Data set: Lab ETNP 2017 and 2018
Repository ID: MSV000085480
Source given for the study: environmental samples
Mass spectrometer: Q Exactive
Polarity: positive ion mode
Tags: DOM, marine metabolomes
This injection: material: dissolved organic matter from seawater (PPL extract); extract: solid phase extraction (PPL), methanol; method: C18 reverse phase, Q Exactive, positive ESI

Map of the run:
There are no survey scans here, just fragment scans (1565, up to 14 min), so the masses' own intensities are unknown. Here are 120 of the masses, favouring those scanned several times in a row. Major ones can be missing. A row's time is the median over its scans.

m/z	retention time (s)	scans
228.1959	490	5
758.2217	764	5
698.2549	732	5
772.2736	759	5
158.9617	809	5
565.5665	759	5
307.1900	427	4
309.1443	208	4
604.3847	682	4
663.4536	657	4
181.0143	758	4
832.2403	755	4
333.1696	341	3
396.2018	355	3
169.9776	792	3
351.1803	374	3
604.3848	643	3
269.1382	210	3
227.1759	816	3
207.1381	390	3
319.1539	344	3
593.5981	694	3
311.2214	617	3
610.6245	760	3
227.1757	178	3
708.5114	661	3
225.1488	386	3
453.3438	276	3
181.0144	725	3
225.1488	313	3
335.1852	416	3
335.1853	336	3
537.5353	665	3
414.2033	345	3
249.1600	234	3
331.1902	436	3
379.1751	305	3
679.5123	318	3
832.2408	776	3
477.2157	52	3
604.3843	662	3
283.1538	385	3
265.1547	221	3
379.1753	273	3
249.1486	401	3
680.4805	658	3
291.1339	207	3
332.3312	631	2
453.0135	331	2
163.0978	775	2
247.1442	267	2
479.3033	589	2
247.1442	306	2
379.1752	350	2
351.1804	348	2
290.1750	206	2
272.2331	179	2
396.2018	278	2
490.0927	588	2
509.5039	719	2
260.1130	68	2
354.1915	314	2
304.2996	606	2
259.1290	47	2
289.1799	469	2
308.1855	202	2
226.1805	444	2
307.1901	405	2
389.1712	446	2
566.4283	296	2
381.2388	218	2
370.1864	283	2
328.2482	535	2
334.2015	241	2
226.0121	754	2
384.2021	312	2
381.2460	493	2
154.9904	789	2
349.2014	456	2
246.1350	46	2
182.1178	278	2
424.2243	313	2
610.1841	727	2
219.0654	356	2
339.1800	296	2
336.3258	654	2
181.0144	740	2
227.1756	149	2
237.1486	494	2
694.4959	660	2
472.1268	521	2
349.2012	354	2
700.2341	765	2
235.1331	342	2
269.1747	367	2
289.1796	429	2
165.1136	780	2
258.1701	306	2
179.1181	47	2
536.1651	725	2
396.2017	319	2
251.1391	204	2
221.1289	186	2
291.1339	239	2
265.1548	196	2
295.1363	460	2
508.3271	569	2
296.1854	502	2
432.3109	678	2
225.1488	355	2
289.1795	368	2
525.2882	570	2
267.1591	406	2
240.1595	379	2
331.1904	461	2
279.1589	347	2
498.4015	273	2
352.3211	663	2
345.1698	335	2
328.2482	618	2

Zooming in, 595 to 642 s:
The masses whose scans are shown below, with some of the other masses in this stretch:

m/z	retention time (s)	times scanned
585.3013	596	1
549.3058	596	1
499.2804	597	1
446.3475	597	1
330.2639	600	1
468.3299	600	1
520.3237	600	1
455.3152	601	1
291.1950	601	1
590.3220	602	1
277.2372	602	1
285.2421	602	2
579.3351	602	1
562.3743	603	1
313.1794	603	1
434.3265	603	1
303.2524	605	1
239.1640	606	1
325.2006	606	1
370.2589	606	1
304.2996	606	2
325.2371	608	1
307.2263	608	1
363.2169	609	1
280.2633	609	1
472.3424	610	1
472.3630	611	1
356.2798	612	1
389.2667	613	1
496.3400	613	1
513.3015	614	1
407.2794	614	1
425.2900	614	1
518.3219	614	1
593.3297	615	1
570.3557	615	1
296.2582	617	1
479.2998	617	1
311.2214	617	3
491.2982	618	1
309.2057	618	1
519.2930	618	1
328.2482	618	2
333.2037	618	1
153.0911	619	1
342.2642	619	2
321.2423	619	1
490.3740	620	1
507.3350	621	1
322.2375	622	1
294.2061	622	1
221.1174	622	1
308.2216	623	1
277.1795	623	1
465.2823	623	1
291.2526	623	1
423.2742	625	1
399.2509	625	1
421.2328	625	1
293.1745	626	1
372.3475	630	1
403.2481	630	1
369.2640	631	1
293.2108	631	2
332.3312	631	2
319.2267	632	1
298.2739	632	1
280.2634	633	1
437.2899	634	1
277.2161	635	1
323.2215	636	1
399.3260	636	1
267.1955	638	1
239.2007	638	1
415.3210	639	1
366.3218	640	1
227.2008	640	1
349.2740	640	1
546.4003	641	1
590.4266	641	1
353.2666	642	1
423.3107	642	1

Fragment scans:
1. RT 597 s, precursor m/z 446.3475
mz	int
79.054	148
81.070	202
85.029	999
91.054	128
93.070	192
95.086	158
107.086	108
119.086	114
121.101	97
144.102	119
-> Peaks explained: 85.029 C4H5O2+, 81.070 C6H9+. acylcarnitine; CAR 17:0;O2; C24H47NO6; [M+H]+. The places of the oxygens and of any double bond are not determined.

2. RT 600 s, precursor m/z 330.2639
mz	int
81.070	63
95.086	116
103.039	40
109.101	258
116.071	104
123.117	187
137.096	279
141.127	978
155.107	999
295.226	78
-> Ion C18H36NO4+, likely [M+NH4]+ of C18H32O4; structure open. Estimated probability 0.98. Likely class: Fatty Acyls.

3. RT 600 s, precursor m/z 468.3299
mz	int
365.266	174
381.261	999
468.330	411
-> Elutes with scan 1, and together they fit one molecule, C24H47NO6, as [M+H]+ there and [M+Na]+ here. That would make the ion C24H47NNaO6+.

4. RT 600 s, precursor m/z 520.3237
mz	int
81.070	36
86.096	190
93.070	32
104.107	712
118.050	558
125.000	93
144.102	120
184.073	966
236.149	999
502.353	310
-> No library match. Ranked ion formulas (unconfirmed): C27H47NNaO7+, score 0.08. Low-mass fragments fit 144.102 C7H14NO2+, 118.050 C4H8NO3+, 104.107 C5H14NO+, 86.096 C5H12N+.

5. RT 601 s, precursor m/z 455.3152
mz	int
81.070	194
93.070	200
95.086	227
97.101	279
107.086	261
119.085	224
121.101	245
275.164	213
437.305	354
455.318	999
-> Ion formula probably C29H43O4+. Estimated probability 0.81.

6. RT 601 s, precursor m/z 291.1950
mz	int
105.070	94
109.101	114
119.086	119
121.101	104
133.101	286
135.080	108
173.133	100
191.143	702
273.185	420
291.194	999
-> The ion is C18H27O3+. Estimated probability 1.00.

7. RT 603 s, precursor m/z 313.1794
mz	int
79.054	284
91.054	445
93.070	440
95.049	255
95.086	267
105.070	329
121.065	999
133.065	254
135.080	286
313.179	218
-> Fragment formulas: 135.080 C9H11O+, 121.065 C8H9O+, 105.070 C8H9+, 93.070 C7H9+, 91.054 C7H7+, 79.054 C6H7+. The ion is C20H25O3+. Estimated probability 1.00.

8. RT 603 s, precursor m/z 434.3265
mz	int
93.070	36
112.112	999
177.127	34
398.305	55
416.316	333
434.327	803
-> The ion is C26H44NO4+. Estimated probability 1.00.

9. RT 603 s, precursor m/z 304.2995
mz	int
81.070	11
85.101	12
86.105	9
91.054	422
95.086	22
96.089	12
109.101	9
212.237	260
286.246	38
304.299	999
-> Fragment formulas: 212.237 C14H30N+, 95.086 C7H11+, 91.054 C7H7+. [M]+ of C21H38N: Benzododecinium, CCCCCCCCCCCC[N+](C)(C)Cc1ccccc1, or an isomer much like it. Estimated probability 0.97.

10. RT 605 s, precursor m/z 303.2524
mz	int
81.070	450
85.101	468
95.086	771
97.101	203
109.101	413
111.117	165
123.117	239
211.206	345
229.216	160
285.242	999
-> Tentative: MG 14:0 (C17H34O4, [M+H]+). Branching and the place of the chain on the backbone are not determined.

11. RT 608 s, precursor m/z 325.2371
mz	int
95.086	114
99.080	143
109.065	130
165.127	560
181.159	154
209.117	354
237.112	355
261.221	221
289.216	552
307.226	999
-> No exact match. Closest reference: FA 18:2;O ([M+H]+ 297.2424), shifted by +27.9949 (+CO). Likely C19H32O4, observed as [M+H]+. The formula is firmer than the structure.

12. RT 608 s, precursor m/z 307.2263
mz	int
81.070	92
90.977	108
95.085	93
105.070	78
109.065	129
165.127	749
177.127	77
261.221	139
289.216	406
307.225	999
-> Appears at about the same time as scan 11, and together they fit one molecule, C19H32O4, as [M+H]+ there and [M+H-H2O]+ here. That would make the ion C19H31O3+.

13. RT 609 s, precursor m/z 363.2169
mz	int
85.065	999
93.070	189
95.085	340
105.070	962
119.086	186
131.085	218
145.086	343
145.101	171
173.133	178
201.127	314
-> Peaks explained: 201.127 C14H17O+, 145.086 C7H13O3+, 131.085 C10H11+, 105.070 C8H9+, 95.085 C7H11+, 85.065 C5H9O+. The ion is C21H31O5+. Estimated probability 1.00.

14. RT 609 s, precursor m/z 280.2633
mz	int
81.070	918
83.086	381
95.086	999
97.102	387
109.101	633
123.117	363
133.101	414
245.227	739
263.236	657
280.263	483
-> Peaks explained: 263.236 C18H31O+, 245.227 C18H29+, 133.101 C10H13+, 109.101 C8H13+, 95.086 C7H11+, 81.070 C6H9+. The ion is C18H34NO+. Estimated probability 0.99.

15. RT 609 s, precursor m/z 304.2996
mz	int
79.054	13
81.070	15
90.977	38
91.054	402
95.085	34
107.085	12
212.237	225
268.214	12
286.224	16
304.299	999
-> Fragments: 212.237 C14H30N+, 95.085 C7H11+, 91.054 C7H7+. [M]+ of C21H38N: Benzododecinium, CCCCCCCCCCCC[N+](C)(C)Cc1ccccc1, or an isomer much like it. Estimated probability 0.95.

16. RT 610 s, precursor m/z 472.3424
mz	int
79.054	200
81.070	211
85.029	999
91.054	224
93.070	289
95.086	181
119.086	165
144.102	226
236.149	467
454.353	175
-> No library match. No formula scored well. Low-mass fragments fit 144.102 C7H14NO2+, 93.070 C7H9+, 91.054 C7H7+, 85.029 C4H5O2+, 81.070 C6H9+.

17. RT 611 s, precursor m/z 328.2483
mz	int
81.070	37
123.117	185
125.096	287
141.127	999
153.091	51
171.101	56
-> The ion is C18H34NO4+. Estimated probability 1.00.

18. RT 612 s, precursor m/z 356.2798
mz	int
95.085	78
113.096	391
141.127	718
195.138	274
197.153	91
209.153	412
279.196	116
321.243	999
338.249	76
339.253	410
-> Assigned product ions: 339.253 C20H35O4+, 321.243 C20H33O3+, 209.153 C13H21O2+, 195.138 C12H19O2+, 141.127 C9H17O+, 113.096 C7H13O+. Ion C20H38NO4+, likely [M+NH4]+ of C20H34O4; structure open. Estimated probability 0.92.

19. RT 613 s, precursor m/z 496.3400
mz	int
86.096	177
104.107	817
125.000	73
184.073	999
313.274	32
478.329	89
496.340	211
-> Fragment formulas: 184.073 C5H15NO4P+, 104.107 C5H14NO+. Fragments are those of a lysophosphatidylcholine. Mass fits LPC 16:0, C24H50NO7P, as [M+H]+. The spectrum gives chain length, not branching or attachment site.

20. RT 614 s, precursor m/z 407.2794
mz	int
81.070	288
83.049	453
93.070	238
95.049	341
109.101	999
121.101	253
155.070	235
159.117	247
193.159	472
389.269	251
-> The ion is C24H39O5+. Estimated probability 1.00.

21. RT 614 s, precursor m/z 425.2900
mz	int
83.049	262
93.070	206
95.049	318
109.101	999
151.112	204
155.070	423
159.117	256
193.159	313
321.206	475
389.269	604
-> The ion is C24H41O6+. Estimated probability 1.00.

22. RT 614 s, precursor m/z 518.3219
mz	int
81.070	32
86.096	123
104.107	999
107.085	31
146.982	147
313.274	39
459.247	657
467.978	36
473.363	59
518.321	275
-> Comes out with scan 19, and the two masses fit one molecule, C24H50NO7P, as [M+H]+ there and [M+Na]+ here. Fragments: 459.247 C21H41NaO7P+, 146.982 C2H5NaO4P+, 104.107 C5H14NO+, 86.096 C5H12N+. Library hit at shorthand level: LPC 16:0 | C24H50NO7P | [M+Na]+.

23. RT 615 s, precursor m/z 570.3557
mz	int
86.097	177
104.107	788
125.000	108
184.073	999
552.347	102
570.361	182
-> lysophosphatidylcholine; LPC 22:5; C30H52NO7P; [M+H]+. Double-bond position and branching are not determined.

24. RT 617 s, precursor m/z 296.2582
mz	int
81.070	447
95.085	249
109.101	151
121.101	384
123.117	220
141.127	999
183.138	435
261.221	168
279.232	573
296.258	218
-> The ion is C18H34NO2+. Estimated probability 1.00.

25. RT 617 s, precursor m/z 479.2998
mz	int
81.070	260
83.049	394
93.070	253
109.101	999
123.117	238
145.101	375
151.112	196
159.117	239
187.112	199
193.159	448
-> Assigned product ions: 193.159 C13H21O+, 145.101 C11H13+, 109.101 C8H13+, 83.049 C5H7O+. The ion is C27H43O7+. Estimated probability 1.00.

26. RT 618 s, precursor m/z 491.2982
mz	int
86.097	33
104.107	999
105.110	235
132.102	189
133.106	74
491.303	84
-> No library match. No formula scored well. Low-mass fragments fit 132.102 C6H14NO2+, 104.107 C5H14NO+.

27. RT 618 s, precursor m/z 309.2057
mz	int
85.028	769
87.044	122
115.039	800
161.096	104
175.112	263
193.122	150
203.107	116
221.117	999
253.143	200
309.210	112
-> Assigned ions: 221.117 C13H17O3+, 115.039 C5H7O3+, 85.028 C4H5O2+. The ion is C18H29O4+. Estimated probability 0.97.

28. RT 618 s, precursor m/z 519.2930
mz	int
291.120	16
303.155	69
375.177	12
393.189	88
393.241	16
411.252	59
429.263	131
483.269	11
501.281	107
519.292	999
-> Ion C27H44NaO8+, likely [M+Na]+ of C27H44O8; structure open. Estimated probability 0.97.

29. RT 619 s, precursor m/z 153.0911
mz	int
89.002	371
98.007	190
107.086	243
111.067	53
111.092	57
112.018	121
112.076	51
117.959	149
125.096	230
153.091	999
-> The ion is C9H13O2+.

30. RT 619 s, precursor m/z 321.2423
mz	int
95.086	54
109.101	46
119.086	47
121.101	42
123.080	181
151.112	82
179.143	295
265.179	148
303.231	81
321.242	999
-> The ion is C20H33O3+. Estimated probability 1.00.

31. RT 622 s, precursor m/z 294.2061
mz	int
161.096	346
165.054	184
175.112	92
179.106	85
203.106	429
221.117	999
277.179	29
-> Fragments: 221.117 C13H17O3+, 161.096 C11H13O+. The ion is C17H28NO3+. Estimated probability 1.00.

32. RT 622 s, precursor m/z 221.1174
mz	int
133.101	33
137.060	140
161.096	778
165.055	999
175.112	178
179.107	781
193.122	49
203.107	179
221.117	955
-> The ion is C13H17O3+. Estimated probability 1.00.

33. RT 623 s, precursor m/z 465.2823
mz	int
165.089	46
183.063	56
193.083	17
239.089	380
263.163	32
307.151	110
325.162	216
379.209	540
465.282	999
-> Ion C24H42NaO7+, likely [M+Na]+ of C24H42O7; structure open. Estimated probability 0.95.

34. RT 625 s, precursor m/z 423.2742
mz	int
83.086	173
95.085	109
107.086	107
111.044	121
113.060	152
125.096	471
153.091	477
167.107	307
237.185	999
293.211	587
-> The ion is C24H39O6+. Estimated probability 0.93.

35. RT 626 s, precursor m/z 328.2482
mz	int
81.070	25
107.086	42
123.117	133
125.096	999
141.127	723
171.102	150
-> The ion is C18H34NO4+. Estimated probability 1.00.

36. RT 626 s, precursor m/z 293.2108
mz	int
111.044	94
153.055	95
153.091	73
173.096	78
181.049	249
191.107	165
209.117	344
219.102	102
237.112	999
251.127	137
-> Fragments: 209.117 C12H17O3+, 191.107 C12H15O2+, 153.091 C9H13O2+, 153.055 C8H9O3+, 111.044 C6H7O2+. The ion is C18H29O3+.

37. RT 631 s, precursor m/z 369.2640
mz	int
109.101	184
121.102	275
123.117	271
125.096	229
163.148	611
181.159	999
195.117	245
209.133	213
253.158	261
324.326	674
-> Ion formula probably C21H37O5+. Estimated probability 0.82.

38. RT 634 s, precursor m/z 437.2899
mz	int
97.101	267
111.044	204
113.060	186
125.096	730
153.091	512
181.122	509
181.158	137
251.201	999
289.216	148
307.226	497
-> The ion is C25H41O6+. Estimated probability 0.97.

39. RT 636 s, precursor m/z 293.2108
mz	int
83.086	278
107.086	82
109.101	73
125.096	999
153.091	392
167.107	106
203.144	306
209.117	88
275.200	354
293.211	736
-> Peaks explained: 153.091 C9H13O2+, 125.096 C8H13O+. The ion is C18H29O3+. Estimated probability 0.96.

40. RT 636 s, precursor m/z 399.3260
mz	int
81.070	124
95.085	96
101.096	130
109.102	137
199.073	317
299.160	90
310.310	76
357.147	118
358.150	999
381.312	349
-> Ion formula probably C27H43O2+.

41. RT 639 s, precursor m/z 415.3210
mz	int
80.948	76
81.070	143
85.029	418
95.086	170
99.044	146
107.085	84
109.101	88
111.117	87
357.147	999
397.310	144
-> Ion formula probably C27H43O3+. Estimated probability 0.68.
Structure candidates for C27H42O3 [M+H]+, most likely first:
CC(C=CCC(C)(C)O)C1CCC2C3=CC=C4CC(O)CC(O)C4(C)C3CCC21C, p=15%
CC(C=CCC(C)(C)O)C1CCC2C3C(=O)C=C4CC(O)CCC4(C)C3CCC12C, p=7%
something else, p=78%

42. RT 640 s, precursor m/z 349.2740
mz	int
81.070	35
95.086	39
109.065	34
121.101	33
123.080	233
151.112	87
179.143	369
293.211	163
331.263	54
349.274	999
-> Ion C22H37O3+, likely [M+H]+ of C22H36O3; structure open. Estimated probability 0.79.
Structure candidates for C22H36O3 [M+H]+, most likely first:
12,15-Epoxy-13,14-dimethyleicosa-10,12,14-trienoic acid, CCCCCc1oc(C=CCCCCCCCCC(=O)O)c(C)c1C, p=38%
something else, p=62%

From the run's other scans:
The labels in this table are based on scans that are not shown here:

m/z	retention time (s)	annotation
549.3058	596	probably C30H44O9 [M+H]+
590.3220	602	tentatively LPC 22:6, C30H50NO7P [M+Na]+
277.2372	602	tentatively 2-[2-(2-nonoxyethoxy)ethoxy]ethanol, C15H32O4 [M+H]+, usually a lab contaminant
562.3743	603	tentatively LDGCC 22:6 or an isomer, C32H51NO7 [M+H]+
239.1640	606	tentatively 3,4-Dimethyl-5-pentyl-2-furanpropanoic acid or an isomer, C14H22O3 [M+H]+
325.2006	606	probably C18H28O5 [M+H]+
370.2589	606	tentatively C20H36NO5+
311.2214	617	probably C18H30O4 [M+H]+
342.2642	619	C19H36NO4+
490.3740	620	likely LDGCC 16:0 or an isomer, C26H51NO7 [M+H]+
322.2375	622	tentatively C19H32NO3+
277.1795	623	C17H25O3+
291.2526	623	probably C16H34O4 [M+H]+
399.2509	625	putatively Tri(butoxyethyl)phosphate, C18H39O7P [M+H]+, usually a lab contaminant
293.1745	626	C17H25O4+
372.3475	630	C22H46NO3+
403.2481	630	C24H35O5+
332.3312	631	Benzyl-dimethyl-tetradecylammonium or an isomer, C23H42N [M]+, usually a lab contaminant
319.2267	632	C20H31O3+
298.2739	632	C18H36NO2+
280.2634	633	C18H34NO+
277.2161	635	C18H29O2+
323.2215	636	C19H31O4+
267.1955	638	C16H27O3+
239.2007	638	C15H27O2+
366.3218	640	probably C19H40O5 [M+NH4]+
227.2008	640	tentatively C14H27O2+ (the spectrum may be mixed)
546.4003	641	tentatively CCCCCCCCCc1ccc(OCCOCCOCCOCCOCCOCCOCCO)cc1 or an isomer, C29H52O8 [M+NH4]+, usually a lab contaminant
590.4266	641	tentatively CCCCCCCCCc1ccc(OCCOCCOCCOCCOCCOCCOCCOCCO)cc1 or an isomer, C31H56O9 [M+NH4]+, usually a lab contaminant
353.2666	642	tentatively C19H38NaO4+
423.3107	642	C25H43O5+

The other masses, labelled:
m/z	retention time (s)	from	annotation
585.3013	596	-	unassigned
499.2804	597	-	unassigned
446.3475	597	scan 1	CAR 17:0;O2, C24H47NO6 [M+H]+
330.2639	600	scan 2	probably C18H32O4 [M+NH4]+
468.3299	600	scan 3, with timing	probably [M+Na]+ of the molecule that gives 446.3475 (CAR 17:0;O2)
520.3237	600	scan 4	unassigned
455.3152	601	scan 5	tentatively C29H43O4+
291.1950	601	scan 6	C18H27O3+
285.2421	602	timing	probably [M+H-H2O]+ of the molecule that gives 303.2524 (tentatively MG 14:0 or an isomer)
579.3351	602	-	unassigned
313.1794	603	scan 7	C20H25O3+
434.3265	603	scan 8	C26H44NO4+
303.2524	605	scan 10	tentatively MG 14:0 or an isomer, C17H34O4 [M+H]+
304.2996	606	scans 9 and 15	Benzododecinium or an isomer, C21H38N [M]+, usually a lab contaminant
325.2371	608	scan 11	probably C19H32O4 [M+H]+
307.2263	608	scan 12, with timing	probably [M+H-H2O]+ of the molecule that gives 325.2371 (C19H32O4)
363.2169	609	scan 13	C21H31O5+
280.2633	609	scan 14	C18H34NO+
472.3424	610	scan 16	unassigned
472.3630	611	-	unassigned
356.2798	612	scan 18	probably C20H34O4 [M+NH4]+
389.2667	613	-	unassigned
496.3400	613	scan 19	LPC 16:0, C24H50NO7P [M+H]+
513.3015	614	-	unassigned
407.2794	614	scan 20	C24H39O5+
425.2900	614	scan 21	C24H41O6+
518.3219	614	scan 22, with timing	probably [M+Na]+ of the molecule that gives 496.3400 (LPC 16:0)
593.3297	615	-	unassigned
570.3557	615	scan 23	LPC 22:5, C30H52NO7P [M+H]+
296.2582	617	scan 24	C18H34NO2+
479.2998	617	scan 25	C27H43O7+
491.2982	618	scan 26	unassigned
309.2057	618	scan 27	C18H29O4+
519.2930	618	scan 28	probably C27H44O8 [M+Na]+
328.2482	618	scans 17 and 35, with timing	probably [M+NH4]+ of the molecule that gives 311.2214 (C18H30O4)
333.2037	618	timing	probably [M+Na]+ of the molecule that gives 311.2214 (C18H30O4)
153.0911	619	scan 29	probably C9H13O2+
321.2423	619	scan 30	C20H33O3+
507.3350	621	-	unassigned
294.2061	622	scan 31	C17H28NO3+
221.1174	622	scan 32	C13H17O3+
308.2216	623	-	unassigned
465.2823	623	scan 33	probably C24H42O7 [M+Na]+
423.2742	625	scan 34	C24H39O6+
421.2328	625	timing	probably [M+Na]+ of the molecule that gives 399.2509 (putatively Tri(butoxyethyl)phosphate), usually a lab contaminant
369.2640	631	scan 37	tentatively C21H37O5+
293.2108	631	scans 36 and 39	probably C18H29O3+
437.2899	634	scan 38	C25H41O6+
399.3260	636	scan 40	tentatively C27H43O2+
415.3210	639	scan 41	tentatively C27H43O3+
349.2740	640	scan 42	probably C22H36O3 [M+H]+

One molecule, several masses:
- At 597 s, 2 masses probably come from one molecule, CAR 17:0;O2 (C24H47NO6): 446.3475 [M+H]+ and 468.3299 [M+Na]+.
- At 605 s, 2 masses probably come from one molecule, tentatively MG 14:0 or an isomer (C17H34O4): 303.2524 [M+H]+ and 285.2421 [M+H-H2O]+.
- At 608 s, 2 masses probably come from one molecule, C19H32O4: 325.2371 [M+H]+ and 307.2263 [M+H-H2O]+.
- At 613 s, 2 masses probably come from one molecule, LPC 16:0 (C24H50NO7P): 496.3400 [M+H]+ and 518.3219 [M+Na]+.
- At 617 s, 3 masses probably come from one molecule, C18H30O4: 311.2214 [M+H]+, 333.2037 [M+Na]+ and 328.2482 [M+NH4]+.
- At 625 s, 2 masses probably come from one molecule, putatively Tri(butoxyethyl)phosphate (C18H39O7P), usually a lab contaminant: 399.2509 [M+H]+ and 421.2328 [M+Na]+.